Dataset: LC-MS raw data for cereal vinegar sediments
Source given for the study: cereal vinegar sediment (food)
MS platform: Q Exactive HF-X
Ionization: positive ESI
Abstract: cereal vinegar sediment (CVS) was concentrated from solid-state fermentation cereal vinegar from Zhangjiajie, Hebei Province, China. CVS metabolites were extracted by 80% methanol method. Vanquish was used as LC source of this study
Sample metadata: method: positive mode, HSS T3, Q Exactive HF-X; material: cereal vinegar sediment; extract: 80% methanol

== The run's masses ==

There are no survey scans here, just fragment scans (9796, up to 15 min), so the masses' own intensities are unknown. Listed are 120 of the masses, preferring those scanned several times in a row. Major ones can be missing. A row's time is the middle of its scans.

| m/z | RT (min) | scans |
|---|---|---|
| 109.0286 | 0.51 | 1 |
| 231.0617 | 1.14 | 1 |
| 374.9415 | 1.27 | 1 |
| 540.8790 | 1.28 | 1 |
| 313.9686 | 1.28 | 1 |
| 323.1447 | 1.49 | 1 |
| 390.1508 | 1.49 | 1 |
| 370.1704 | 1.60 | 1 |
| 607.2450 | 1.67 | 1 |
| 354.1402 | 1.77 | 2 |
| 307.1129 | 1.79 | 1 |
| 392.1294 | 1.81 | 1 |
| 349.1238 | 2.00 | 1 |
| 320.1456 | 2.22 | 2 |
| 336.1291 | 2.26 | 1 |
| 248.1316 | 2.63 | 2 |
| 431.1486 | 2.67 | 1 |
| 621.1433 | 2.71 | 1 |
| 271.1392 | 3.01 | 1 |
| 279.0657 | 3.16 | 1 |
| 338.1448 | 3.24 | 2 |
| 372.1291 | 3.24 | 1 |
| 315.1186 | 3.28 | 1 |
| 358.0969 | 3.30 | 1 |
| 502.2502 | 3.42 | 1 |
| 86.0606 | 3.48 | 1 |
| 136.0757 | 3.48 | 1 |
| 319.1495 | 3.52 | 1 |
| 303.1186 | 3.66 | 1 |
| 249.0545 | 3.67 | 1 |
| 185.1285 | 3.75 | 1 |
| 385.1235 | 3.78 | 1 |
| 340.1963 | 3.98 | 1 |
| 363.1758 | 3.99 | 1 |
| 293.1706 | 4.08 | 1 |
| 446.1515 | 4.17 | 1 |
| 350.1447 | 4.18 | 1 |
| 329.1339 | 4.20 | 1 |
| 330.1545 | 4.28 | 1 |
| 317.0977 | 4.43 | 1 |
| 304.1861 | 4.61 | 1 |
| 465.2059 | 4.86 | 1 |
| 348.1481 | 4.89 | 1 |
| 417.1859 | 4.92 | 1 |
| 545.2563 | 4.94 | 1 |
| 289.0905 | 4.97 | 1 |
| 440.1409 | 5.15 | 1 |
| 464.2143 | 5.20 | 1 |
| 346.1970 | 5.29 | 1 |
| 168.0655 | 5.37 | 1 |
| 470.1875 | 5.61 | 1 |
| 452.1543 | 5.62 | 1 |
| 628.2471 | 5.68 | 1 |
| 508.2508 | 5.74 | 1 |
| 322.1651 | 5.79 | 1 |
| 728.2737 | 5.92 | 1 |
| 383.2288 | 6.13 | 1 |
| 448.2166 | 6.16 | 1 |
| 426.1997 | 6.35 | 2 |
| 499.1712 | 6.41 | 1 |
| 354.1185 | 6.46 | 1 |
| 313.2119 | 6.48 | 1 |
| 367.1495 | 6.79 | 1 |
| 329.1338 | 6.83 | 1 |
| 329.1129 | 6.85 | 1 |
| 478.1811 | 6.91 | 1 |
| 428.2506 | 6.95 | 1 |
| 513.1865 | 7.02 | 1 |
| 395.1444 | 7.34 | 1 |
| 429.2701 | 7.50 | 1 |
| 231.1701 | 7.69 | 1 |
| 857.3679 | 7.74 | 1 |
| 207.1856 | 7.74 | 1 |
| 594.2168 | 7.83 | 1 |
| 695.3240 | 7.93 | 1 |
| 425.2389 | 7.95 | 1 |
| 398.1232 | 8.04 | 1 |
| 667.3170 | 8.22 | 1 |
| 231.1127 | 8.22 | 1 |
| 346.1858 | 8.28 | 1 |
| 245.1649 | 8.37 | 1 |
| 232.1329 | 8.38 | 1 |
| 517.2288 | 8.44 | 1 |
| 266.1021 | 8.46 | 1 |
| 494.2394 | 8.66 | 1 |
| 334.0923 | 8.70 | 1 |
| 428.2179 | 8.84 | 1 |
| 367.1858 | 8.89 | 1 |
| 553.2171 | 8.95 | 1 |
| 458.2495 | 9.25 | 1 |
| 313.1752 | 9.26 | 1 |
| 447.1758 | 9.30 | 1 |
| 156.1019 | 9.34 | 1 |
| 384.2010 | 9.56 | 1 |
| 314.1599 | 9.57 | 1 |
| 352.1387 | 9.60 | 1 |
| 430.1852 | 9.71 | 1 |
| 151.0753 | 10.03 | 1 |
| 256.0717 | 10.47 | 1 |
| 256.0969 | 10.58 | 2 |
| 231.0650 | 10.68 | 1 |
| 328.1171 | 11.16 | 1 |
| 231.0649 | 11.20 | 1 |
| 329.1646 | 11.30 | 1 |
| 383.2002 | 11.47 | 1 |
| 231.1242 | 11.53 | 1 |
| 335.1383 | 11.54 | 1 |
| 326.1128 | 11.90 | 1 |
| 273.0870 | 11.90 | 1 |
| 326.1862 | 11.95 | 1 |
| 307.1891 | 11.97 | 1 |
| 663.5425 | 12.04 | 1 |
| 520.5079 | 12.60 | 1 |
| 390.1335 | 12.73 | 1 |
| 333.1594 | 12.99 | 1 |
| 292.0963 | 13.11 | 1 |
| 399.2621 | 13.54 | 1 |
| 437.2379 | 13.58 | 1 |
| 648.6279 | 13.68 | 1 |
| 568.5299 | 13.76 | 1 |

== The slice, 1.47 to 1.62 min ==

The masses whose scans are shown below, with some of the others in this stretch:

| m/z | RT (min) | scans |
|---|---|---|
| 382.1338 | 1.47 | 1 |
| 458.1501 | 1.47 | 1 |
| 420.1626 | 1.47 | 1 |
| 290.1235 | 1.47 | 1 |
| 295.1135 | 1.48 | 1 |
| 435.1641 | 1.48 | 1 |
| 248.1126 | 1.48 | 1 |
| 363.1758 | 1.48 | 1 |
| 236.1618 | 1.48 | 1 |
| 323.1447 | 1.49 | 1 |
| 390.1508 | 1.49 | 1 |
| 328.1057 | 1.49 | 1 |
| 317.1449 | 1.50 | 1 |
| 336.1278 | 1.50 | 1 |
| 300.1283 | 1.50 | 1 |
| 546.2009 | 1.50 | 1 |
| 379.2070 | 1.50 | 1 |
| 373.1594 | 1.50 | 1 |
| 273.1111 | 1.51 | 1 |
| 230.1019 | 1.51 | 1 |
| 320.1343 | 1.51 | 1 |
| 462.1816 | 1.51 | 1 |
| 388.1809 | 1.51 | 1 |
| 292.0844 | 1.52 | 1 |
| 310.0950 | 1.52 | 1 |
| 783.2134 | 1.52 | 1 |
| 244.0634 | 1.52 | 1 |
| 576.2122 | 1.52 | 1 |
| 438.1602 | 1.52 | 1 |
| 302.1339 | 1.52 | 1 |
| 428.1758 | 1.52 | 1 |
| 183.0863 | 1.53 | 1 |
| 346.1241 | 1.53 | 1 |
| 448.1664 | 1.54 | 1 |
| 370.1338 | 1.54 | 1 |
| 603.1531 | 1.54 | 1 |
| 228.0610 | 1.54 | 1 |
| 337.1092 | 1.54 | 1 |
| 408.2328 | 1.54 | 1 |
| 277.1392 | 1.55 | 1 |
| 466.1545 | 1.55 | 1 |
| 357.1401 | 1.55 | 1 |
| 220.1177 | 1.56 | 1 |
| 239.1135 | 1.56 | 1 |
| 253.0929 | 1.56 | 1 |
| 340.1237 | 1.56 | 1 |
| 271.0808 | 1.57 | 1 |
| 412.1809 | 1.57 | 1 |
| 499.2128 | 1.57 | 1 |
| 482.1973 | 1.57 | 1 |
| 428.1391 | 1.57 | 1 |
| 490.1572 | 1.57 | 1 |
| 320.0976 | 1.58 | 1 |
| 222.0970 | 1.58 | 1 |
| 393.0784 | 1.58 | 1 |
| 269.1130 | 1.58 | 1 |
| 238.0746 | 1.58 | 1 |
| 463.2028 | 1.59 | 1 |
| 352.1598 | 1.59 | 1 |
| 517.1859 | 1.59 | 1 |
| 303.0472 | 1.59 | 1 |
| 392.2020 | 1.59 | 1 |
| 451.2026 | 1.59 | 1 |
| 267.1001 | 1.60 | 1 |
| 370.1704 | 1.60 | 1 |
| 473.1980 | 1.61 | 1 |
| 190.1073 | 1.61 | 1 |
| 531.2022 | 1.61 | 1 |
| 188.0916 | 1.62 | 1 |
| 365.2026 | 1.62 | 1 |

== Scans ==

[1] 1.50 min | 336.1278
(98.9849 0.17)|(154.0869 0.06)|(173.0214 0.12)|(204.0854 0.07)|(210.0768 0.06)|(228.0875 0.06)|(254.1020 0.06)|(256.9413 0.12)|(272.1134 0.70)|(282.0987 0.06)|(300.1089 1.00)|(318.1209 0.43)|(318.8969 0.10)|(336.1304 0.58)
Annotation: Likely metal adduct ion.

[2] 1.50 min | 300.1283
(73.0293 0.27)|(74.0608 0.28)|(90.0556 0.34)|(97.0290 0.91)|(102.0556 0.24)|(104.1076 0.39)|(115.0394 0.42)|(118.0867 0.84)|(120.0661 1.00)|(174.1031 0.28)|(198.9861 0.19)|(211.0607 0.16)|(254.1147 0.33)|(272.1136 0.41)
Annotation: Best ion formula, uncertain: C10H22NO9+. Another ion of the same compound would help confirm this.
Annotated peaks: m/z 211.0607 C10H11O5+ | m/z 120.0661 C4H10NO3+ | m/z 118.0867 C5H12NO2+ | m/z 115.0394 C5H7O3+ | m/z 104.1076 C5H14NO+ | m/z 102.0556 C4H8NO2+ | m/z 97.0290 C5H5O2+ | m/z 90.0556 C3H8NO2+ | m/z 74.0608 C3H8NO+ | m/z 73.0293 C3H5O2+

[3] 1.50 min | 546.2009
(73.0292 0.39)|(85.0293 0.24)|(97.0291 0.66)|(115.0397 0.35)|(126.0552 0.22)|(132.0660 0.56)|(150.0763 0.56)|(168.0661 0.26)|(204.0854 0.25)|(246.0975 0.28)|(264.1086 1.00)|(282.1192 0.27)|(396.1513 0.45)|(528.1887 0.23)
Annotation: Formula candidates: C20H36NO16+, score 0.66; C24H36NO11S+, score 0.13. The first would be C20H35NO16 as [M+H]+. Assuming C20H36NO16+: peaks explained: 396.1513 C15H26NO11+, 282.1192 C10H20NO8+, 264.1086 C10H18NO7+, 246.0975 C10H16NO6+, 168.0661 C8H10NO3+, 150.0763 C5H12NO4+, 132.0660 C5H10NO3+, 126.0552 C6H8NO2+, 115.0397 C5H7O3+, 97.0291 C5H5O2+, 85.0293 C4H5O2+, 73.0292 C3H5O2+. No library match.

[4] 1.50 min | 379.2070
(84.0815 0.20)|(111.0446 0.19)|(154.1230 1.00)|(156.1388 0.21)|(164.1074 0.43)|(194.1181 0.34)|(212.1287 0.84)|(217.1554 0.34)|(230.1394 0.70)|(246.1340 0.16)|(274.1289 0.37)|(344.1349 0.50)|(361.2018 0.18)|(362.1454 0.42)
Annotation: Ion C16H31N2O8+, likely [M+H]+ of C16H30N2O8; structure open.
Annotated peaks: m/z 274.1289 C12H20NO6+ | m/z 246.1340 C11H20NO5+ | m/z 230.1394 C11H20NO4+ | m/z 217.1554 C10H21N2O3+ | m/z 212.1287 C11H18NO3+ | m/z 194.1181 C11H16NO2+ | m/z 164.1074 C10H14NO+ | m/z 156.1388 C9H18NO+ | m/z 154.1230 C9H16NO+ | m/z 111.0446 C6H7O2+ | m/z 84.0815 C5H10N+

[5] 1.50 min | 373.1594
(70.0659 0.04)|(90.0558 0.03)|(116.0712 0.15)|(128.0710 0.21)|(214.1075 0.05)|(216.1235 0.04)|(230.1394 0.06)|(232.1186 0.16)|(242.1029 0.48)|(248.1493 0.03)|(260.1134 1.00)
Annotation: Fragments with one fitting formula: 128.0710 C6H10NO2+, 116.0712 C5H10NO2+. Formula candidates: C16H25N2O8+, score 0.12. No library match.

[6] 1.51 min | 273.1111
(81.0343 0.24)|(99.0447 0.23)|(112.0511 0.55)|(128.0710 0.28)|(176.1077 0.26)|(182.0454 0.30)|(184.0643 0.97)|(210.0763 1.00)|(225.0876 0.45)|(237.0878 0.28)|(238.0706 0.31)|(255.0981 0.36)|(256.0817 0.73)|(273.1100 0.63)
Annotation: Fragments with one fitting formula: 128.0710 C6H10NO2+, 112.0511 C4H6N3O+, 99.0447 C5H7O2+, 81.0343 C5H5O+. Formula: undetermined. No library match.

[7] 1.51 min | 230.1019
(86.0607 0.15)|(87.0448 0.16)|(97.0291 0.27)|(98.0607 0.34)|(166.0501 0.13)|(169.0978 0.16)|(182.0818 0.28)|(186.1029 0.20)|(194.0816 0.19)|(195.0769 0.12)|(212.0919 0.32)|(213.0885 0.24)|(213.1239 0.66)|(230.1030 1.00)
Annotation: Best ion formula, uncertain: C10H16NO5+.
Annotated peaks: m/z 230.1030 C10H16NO5+ (precursor) | m/z 212.0919 C10H14NO4+ (loss of H2O) | m/z 194.0816 C10H12NO3+ (loss of 2 H2O) | m/z 182.0818 C9H12NO3+ (loss of CH4O2) | m/z 166.0501 C8H8NO3+ | m/z 98.0607 C5H8NO+ | m/z 97.0291 C5H5O2+ | m/z 87.0448 C4H7O2+ | m/z 86.0607 C4H8NO+

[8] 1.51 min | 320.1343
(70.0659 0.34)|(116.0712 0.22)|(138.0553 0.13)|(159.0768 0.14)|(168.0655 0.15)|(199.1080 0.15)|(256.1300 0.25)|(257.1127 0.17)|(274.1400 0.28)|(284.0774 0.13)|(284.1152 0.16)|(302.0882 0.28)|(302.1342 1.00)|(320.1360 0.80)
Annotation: Best ion formula, uncertain: C13H22NO8+. Another ion of the same compound would help confirm this.

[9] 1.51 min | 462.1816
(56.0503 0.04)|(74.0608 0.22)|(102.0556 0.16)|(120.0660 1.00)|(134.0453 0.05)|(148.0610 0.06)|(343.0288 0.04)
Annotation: Composition C16H32NO14+; not identified further. Another ion of the same compound would help confirm this.
Annotated peaks: m/z 148.0610 C5H10NO4+ | m/z 134.0453 C4H8NO4+ | m/z 120.0660 C4H10NO3+ | m/z 102.0556 C4H8NO2+ | m/z 74.0608 C3H8NO+

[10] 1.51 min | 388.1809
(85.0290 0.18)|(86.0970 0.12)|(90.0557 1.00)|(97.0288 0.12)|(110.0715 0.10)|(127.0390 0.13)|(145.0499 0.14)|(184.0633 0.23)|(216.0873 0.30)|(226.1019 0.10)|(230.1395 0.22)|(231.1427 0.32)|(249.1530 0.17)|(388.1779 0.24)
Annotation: Fragments with one fitting formula: 110.0715 C5H8N3+, 97.0288 C5H5O2+, 90.0557 C3H8NO2+, 86.0970 C5H12N+, 85.0290 C4H5O2+. Formula: undetermined. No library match.

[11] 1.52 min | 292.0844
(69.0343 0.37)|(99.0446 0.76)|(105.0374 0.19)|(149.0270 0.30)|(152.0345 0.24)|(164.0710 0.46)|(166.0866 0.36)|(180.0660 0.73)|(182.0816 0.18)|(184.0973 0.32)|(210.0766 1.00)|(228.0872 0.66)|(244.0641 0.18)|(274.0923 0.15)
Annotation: Formula candidates: C11H18NO6S+, score 0.76. The first would be C11H17NO6S as [M+H]+. Assuming C11H18NO6S+: fragments: 244.0641 C10H14NO4S+, 228.0872 C10H14NO5+, 210.0766 C10H12NO4+, 184.0973 C9H14NO3+, 182.0816 C9H12NO3+, 180.0660 C9H10NO3+, 166.0866 C9H12NO2+, 164.0710 C9H10NO2+, 152.0345 C7H6NO3+, 149.0270 C5H9O3S+, 105.0374 C4H9OS+, 99.0446 C5H7O2+, 69.0343 C4H5O+. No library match.

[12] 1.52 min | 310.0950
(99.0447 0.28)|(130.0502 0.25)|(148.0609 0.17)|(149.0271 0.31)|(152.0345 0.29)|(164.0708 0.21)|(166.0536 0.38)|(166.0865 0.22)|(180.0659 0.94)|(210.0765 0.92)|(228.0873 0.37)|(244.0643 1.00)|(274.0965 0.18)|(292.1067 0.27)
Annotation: Best ion formula, uncertain: C11H20NO7S+. Another ion of the same compound would help confirm this.
Annotated peaks: m/z 244.0643 C10H14NO4S+ | m/z 228.0873 C10H14NO5+ | m/z 210.0765 C10H12NO4+ | m/z 180.0659 C9H10NO3+ | m/z 166.0865 C9H12NO2+ | m/z 166.0536 C5H12NO3S+ | m/z 164.0708 C9H10NO2+ | m/z 152.0345 C7H6NO3+ | m/z 149.0271 C5H9O3S+ | m/z 148.0609 C5H10NO4+ | m/z 130.0502 C5H8NO3+ | m/z 99.0447 C5H7O2+

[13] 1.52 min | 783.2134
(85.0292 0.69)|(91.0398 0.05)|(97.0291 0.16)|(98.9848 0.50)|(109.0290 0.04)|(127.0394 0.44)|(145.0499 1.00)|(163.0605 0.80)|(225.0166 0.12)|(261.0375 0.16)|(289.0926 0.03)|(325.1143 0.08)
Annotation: Fragments with one fitting formula: 127.0394 C6H7O3+, 97.0291 C5H5O2+, 85.0292 C4H5O2+. Formula: undetermined. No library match.

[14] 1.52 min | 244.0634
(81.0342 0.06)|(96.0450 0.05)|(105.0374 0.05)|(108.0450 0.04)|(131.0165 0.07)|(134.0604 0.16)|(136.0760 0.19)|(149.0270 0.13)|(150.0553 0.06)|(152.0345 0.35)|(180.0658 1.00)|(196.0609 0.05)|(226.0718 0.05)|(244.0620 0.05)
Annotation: Composition C10H14NO4S+; not identified further.
Annotated peaks: m/z 244.0620 C10H14NO4S+ (precursor) | m/z 196.0609 C9H10NO4+ (loss of CH4S) | m/z 180.0658 C9H10NO3+ (loss of CH4OS) | m/z 152.0345 C7H6NO3+ (loss of C3H8OS) | m/z 150.0553 C8H8NO2+ (loss of C2H6O2S) | m/z 149.0270 C5H9O3S+ (loss of C5H5NO) | m/z 136.0760 C8H10NO+ | m/z 134.0604 C8H8NO+ | m/z 131.0165 C5H7O2S+ | m/z 108.0450 C6H6NO+ | m/z 105.0374 C4H9OS+ | m/z 96.0450 C5H6NO+ | m/z 81.0342 C5H5O+

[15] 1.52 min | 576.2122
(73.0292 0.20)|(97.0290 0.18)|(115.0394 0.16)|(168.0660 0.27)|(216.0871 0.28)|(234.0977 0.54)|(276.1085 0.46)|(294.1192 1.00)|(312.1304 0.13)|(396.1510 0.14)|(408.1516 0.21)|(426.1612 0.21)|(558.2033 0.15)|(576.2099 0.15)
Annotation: Ion C21H38NO17+, likely [M+H]+ of C21H37NO17; structure open. Class: Organooxygen compounds.
Annotated peaks: m/z 576.2099 C21H38NO17+ (precursor) | m/z 558.2033 C21H36NO16+ (loss of H2O) | m/z 426.1612 C16H28NO12+ | m/z 408.1516 C16H26NO11+ | m/z 396.1510 C15H26NO11+ | m/z 312.1304 C11H22NO9+ | m/z 294.1192 C11H20NO8+ | m/z 276.1085 C11H18NO7+ | m/z 234.0977 C9H16NO6+ | m/z 216.0871 C9H14NO5+ | m/z 168.0660 C8H10NO3+ | m/z 115.0394 C5H7O3+ | m/z 97.0290 C5H5O2+ | m/z 73.0292 C3H5O2+

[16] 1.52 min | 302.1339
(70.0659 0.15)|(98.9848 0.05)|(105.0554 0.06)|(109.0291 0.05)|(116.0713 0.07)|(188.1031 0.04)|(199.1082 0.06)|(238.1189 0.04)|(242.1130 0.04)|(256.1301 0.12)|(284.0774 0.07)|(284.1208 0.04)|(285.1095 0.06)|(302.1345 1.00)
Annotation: Best ion formula, uncertain: C12H20N3O6+.
Annotated peaks: m/z 302.1345 C12H20N3O6+ (precursor) | m/z 285.1095 C12H17N2O6+ (loss of NH3) | m/z 256.1301 C11H18N3O4+ (loss of CH2O2) | m/z 238.1189 C11H16N3O3+ (loss of CH2O2 + H2O) | m/z 199.1082 C9H15N2O3+ | m/z 188.1031 C7H14N3O3+ | m/z 116.0713 C5H10NO2+ | m/z 109.0291 C6H5O2+ | m/z 105.0554 C4H9O3+ | m/z 70.0659 C4H8N+

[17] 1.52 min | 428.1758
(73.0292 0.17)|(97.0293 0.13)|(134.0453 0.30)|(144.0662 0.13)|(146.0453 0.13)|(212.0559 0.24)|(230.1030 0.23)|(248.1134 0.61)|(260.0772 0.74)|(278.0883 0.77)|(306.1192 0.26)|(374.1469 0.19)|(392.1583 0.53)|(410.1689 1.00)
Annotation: Ion C16H30NO12+, likely [M+H]+ of C16H29NO12; structure open.
Annotated peaks: m/z 410.1689 C16H28NO11+ (loss of H2O) | m/z 392.1583 C16H26NO10+ (loss of 2 H2O) | m/z 374.1469 C16H24NO9+ (loss of 3 H2O) | m/z 306.1192 C12H20NO8+ | m/z 278.0883 C10H16NO8+ | m/z 248.1134 C10H18NO6+ | m/z 230.1030 C10H16NO5+ | m/z 212.0559 C9H10NO5+ | m/z 146.0453 C5H8NO4+ | m/z 144.0662 C6H10NO3+ | m/z 134.0453 C4H8NO4+ | m/z 97.0293 C5H5O2+ | m/z 73.0292 C3H5O2+

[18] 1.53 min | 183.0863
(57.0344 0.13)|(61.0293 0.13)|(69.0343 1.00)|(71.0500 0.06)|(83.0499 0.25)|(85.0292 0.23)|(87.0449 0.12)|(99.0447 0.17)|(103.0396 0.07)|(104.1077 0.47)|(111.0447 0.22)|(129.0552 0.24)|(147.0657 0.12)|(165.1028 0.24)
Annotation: C6H14O6, [M+H]+: Mannitol or an isomer (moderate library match). OCC(O)C(O)C(O)C(O)CO Isomers are not excluded. Belongs to Organooxygen compounds.
Annotated peaks: m/z 147.0657 C6H11O4+ (loss of 2 H2O) | m/z 129.0552 C6H9O3+ (loss of 3 H2O) | m/z 111.0447 C6H7O2+ | m/z 103.0396 C4H7O3+ | m/z 99.0447 C5H7O2+ | m/z 87.0449 C4H7O2+ | m/z 85.0292 C4H5O2+ | m/z 83.0499 C5H7O+ | m/z 71.0500 C4H7O+ | m/z 69.0343 C4H5O+ | m/z 61.0293 C2H5O2+ | m/z 57.0344 C3H5O+

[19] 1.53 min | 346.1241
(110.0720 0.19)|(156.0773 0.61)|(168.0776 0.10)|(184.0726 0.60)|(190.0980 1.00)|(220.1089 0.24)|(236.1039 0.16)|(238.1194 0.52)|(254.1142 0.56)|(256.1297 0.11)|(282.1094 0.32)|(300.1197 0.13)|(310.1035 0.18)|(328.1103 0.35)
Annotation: C13H20N3O8+ fits the precursor's mass; [M+H]+ of C13H19N3O8. Structure not assigned.
Annotated peaks: m/z 310.1035 C13H16N3O6+ (loss of 2 H2O) | m/z 300.1197 C12H18N3O6+ (loss of CH2O2) | m/z 282.1094 C12H16N3O5+ (loss of CH2O2 + H2O) | m/z 256.1297 C11H18N3O4+ (loss of C2H2O4) | m/z 254.1142 C11H16N3O4+ (loss of C2H4O4) | m/z 238.1194 C11H16N3O3+ | m/z 236.1039 C11H14N3O3+ | m/z 220.1089 C11H14N3O2+ | m/z 190.0980 C10H12N3O+ | m/z 168.0776 C7H10N3O2+ | m/z 156.0773 C6H10N3O2+ | m/z 110.0720 C5H8N3+

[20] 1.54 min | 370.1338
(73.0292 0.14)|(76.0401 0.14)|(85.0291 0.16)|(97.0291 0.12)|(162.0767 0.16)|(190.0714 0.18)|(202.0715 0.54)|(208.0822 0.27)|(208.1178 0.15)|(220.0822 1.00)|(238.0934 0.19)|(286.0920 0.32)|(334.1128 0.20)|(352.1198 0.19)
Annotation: Ion C13H24NO11+, likely [M+H]+ of C13H23NO11; structure open.
Annotated peaks: m/z 238.0934 C8H16NO7+ | m/z 220.0822 C8H14NO6+ | m/z 208.0822 C7H14NO6+ | m/z 202.0715 C8H12NO5+ | m/z 190.0714 C7H12NO5+ | m/z 162.0767 C6H12NO4+ | m/z 97.0291 C5H5O2+ | m/z 85.0291 C4H5O2+ | m/z 76.0401 C2H6NO2+ | m/z 73.0292 C3H5O2+

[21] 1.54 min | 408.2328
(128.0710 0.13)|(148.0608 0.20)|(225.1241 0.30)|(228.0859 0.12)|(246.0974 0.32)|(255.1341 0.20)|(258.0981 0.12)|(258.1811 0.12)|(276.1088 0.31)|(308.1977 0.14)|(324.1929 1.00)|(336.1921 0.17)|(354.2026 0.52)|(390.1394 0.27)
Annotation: Losses from the precursor: 3 H2O to 354.2026. Fragments with one fitting formula: 128.0710 C6H10NO2+. Formula: undetermined. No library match.

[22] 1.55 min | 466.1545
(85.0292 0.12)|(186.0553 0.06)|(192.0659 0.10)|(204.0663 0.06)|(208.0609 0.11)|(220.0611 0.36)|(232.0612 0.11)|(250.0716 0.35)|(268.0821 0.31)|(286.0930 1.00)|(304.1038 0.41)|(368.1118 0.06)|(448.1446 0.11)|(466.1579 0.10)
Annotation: Ion C18H28NO13+, likely [M+H]+ of C18H27NO13; structure open. Class: Organooxygen compounds.
Annotated peaks: m/z 466.1579 C18H28NO13+ (precursor) | m/z 304.1038 C12H18NO8+ | m/z 286.0930 C12H16NO7+ | m/z 268.0821 C12H14NO6+ | m/z 250.0716 C12H12NO5+ | m/z 232.0612 C12H10NO4+ | m/z 220.0611 C11H10NO4+ | m/z 208.0609 C10H10NO4+ | m/z 204.0663 C11H10NO3+ | m/z 192.0659 C10H10NO3+ | m/z 186.0553 C11H8NO2+ | m/z 85.0292 C4H5O2+

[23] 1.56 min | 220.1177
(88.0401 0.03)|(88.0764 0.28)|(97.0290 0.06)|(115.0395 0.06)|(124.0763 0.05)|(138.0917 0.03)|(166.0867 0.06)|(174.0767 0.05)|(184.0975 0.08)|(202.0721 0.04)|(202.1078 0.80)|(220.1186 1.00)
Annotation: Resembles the [M+H]+ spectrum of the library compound (CCNC(C=O)C(O)C(O)C(O)CO, m/z 208.1179); the precursor differs by +C. That gives C9H17NO5 ([M+H]+). The link is tentative.
Annotated peaks: m/z 220.1186 C9H18NO5+ (precursor) | m/z 202.1078 C9H16NO4+ (loss of H2O) | m/z 184.0975 C9H14NO3+ (loss of 2 H2O) | m/z 166.0867 C9H12NO2+ (loss of 3 H2O) | m/z 138.0917 C8H12NO+ | m/z 124.0763 C7H10NO+ | m/z 97.0290 C5H5O2+ | m/z 88.0764 C4H10NO+

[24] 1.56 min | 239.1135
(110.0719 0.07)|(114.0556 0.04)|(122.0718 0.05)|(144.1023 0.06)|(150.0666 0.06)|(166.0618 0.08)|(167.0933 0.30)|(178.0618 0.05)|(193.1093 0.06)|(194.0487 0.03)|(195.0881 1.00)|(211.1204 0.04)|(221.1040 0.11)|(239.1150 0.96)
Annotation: Ion C10H15N4O3+, likely [M+H]+ of C10H14N4O3; structure open. Class: Carboxylic acids and derivatives.
Structure candidates for C10H14N4O3 [M+H]+, most likely first: CC(O)C1NC(=O)C(Cc2cnc[nH]2)NC1=O (in silico) 0.16 | none of these 0.84
Annotated peaks: m/z 239.1150 C10H15N4O3+ (precursor) | m/z 221.1040 C10H13N4O2+ (loss of H2O) | m/z 195.0881 C8H11N4O2+ (loss of C2H4O) | m/z 193.1093 C9H13N4O+ (loss of CH2O2) | m/z 178.0618 C8H8N3O2+ (loss of C2H7NO) | m/z 167.0933 C7H11N4O+ (loss of C3H4O2) | m/z 166.0618 C7H8N3O2+ (loss of C3H7NO) | m/z 150.0666 C7H8N3O+ (loss of C3H7NO2) | m/z 144.1023 C7H14NO2+ (loss of C3HN3O) | m/z 122.0718 C6H8N3+ | m/z 114.0556 C5H8NO2+ | m/z 110.0719 C5H8N3+

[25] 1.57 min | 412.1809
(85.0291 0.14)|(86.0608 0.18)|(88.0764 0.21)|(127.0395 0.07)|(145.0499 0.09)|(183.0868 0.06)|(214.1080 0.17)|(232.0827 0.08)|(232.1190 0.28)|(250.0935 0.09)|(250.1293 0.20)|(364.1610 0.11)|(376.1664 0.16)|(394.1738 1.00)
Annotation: Ion C16H30NO11+, likely [M+H]+ of C16H29NO11; structure open.
Annotated peaks: m/z 394.1738 C16H28NO10+ (loss of H2O) | m/z 364.1610 C15H26NO9+ (loss of CH4O2) | m/z 250.1293 C10H20NO6+ | m/z 250.0935 C9H16NO7+ | m/z 232.1190 C10H18NO5+ | m/z 232.0827 C9H14NO6+ | m/z 214.1080 C10H16NO4+ | m/z 183.0868 C6H15O6+ | m/z 145.0499 C6H9O4+ | m/z 127.0395 C6H7O3+ | m/z 88.0764 C4H10NO+ | m/z 86.0608 C4H8NO+ | m/z 85.0291 C4H5O2+

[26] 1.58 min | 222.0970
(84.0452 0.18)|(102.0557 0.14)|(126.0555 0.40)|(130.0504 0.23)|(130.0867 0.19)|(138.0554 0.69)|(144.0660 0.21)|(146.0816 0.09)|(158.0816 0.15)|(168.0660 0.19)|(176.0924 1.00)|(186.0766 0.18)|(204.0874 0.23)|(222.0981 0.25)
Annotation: Ion C8H16NO6+, likely [M+H]+ of C8H15NO6; structure open.
Annotated peaks: m/z 222.0981 C8H16NO6+ (precursor) | m/z 204.0874 C8H14NO5+ (loss of H2O) | m/z 186.0766 C8H12NO4+ (loss of 2 H2O) | m/z 176.0924 C7H14NO4+ (loss of CH2O2) | m/z 168.0660 C8H10NO3+ (loss of 3 H2O) | m/z 158.0816 C7H12NO3+ (loss of CH2O2 + H2O) | m/z 146.0816 C6H12NO3+ (loss of C2H4O3) | m/z 144.0660 C6H10NO3+ (loss of C2H6O3) | m/z 138.0554 C7H8NO2+ | m/z 130.0867 C6H12NO2+ (loss of C2H4O4) | m/z 130.0504 C5H8NO3+ (loss of C3H8O3) | m/z 126.0555 C6H8NO2+ | m/z 102.0557 C4H8NO2+ | m/z 84.0452 C4H6NO+

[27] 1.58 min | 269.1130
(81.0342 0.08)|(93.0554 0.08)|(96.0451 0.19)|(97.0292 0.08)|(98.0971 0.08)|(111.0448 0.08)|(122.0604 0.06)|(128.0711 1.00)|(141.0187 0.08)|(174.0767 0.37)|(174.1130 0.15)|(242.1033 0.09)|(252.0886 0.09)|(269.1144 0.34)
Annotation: Composition C12H17N2O5+; not identified further. Class: Carboxylic acids and derivatives.
Annotated peaks: m/z 269.1144 C12H17N2O5+ (precursor) | m/z 252.0886 C12H14NO5+ (loss of NH3) | m/z 242.1033 C11H16NO5+ (loss of HCN) | m/z 174.0767 C7H12NO4+ (loss of C5H5NO) | m/z 141.0187 C6H5O4+ | m/z 128.0711 C6H10NO2+ | m/z 122.0604 C7H8NO+ | m/z 111.0448 C6H7O2+ | m/z 98.0971 C6H12N+ | m/z 97.0292 C5H5O2+ | m/z 96.0451 C5H6NO+ | m/z 93.0554 C3H9O3+ | m/z 81.0342 C5H5O+

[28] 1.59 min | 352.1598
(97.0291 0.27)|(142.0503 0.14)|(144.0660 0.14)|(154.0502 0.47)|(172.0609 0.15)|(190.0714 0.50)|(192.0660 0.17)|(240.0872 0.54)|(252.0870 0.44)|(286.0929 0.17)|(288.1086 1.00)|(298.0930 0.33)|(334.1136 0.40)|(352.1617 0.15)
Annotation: Composition C14H26NO9+; not identified further. Another ion of the same compound would help confirm this.
Annotated peaks: m/z 352.1617 C14H26NO9+ (precursor) | m/z 288.1086 C12H18NO7+ | m/z 286.0929 C12H16NO7+ | m/z 252.0870 C12H14NO5+ | m/z 240.0872 C11H14NO5+ | m/z 192.0660 C10H10NO3+ | m/z 190.0714 C7H12NO5+ | m/z 172.0609 C7H10NO4+ | m/z 154.0502 C7H8NO3+ | m/z 144.0660 C6H10NO3+ | m/z 142.0503 C6H8NO3+ | m/z 97.0291 C5H5O2+

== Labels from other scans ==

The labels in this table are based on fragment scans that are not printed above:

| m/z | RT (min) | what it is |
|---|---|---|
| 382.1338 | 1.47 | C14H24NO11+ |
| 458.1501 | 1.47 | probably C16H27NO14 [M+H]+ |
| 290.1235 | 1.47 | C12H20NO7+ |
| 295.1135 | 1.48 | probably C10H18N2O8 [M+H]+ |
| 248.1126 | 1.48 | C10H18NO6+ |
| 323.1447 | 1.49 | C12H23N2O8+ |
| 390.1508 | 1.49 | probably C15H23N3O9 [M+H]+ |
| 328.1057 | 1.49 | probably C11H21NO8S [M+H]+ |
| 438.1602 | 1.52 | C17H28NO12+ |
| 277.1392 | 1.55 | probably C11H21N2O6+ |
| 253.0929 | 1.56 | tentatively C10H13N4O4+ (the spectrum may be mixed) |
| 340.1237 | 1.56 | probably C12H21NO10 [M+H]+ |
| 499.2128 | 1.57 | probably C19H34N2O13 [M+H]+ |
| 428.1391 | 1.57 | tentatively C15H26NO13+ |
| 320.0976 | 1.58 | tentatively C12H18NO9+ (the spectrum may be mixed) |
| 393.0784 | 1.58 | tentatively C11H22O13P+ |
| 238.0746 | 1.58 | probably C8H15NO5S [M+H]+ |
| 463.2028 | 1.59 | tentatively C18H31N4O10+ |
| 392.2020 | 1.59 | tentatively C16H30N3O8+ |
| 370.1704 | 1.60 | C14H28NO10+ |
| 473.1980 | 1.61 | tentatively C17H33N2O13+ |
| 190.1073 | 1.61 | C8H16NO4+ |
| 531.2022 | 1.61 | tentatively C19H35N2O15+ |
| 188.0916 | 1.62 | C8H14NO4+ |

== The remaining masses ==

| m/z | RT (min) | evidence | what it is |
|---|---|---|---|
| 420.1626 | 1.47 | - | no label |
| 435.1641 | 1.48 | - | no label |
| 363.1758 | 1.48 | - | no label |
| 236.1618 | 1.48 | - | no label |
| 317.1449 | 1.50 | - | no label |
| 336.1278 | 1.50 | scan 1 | probably a metal adduct ion |
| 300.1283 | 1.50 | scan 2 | tentatively C10H22NO9+ |
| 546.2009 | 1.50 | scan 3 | no label |
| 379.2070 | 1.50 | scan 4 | probably C16H30N2O8 [M+H]+ |
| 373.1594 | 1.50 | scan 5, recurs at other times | no label (perhaps background, or a peak's tail) |
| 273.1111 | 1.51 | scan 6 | no label |
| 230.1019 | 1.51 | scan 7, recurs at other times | tentatively C10H16NO5+ (perhaps background, or a peak's tail) |
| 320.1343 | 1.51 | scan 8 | tentatively C13H22NO8+ |
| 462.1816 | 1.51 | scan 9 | probably C16H32NO14+ |
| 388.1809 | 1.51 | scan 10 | no label |
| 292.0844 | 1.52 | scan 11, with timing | probably [M+H-2H2O]+ of the molecule that gives 328.1057 (C11H21NO8S) |
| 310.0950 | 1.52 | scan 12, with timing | probably [M+H-H2O]+ of the molecule that gives 328.1057 (C11H21NO8S) |
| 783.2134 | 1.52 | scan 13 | no label |
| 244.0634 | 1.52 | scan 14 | C10H14NO4S+ |
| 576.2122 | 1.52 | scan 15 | probably C21H37NO17 [M+H]+ |
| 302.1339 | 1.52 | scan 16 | tentatively C12H20N3O6+ |
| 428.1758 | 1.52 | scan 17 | probably C16H29NO12 [M+H]+ |
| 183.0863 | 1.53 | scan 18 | tentatively Mannitol or an isomer, C6H14O6 [M+H]+ |
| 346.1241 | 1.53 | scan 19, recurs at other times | probably C13H19N3O8 [M+H]+ (perhaps background, or a peak's tail) |
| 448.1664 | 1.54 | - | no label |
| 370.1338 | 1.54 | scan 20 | probably C13H23NO11 [M+H]+ |
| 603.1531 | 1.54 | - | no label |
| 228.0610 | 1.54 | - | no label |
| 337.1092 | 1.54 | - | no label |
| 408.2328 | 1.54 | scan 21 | no label |
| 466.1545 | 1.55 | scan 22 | probably C18H27NO13 [M+H]+ |
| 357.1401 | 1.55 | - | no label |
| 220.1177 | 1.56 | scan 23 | probably C9H17NO5 [M+H]+ |
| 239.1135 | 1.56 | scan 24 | probably C10H14N4O3 [M+H]+ |
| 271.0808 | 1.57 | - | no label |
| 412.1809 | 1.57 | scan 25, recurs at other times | probably C16H29NO11 [M+H]+ (perhaps background, or a peak's tail) |
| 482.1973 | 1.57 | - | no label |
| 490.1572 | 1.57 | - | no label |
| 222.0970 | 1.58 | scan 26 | probably C8H15NO6 [M+H]+ |
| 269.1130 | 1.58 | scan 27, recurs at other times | C12H17N2O5+ (perhaps background, or a peak's tail) |
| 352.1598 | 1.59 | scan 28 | probably C14H26NO9+ |
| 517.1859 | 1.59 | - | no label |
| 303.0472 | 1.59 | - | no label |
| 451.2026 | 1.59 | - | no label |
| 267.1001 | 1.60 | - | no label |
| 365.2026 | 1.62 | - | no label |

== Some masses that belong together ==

- At 1.49 min, 3 masses probably come from one molecule, C11H21NO8S: 328.1057 [M+H]+, 310.0950 [M+H-H2O]+ and 292.0844 [M+H-2H2O]+.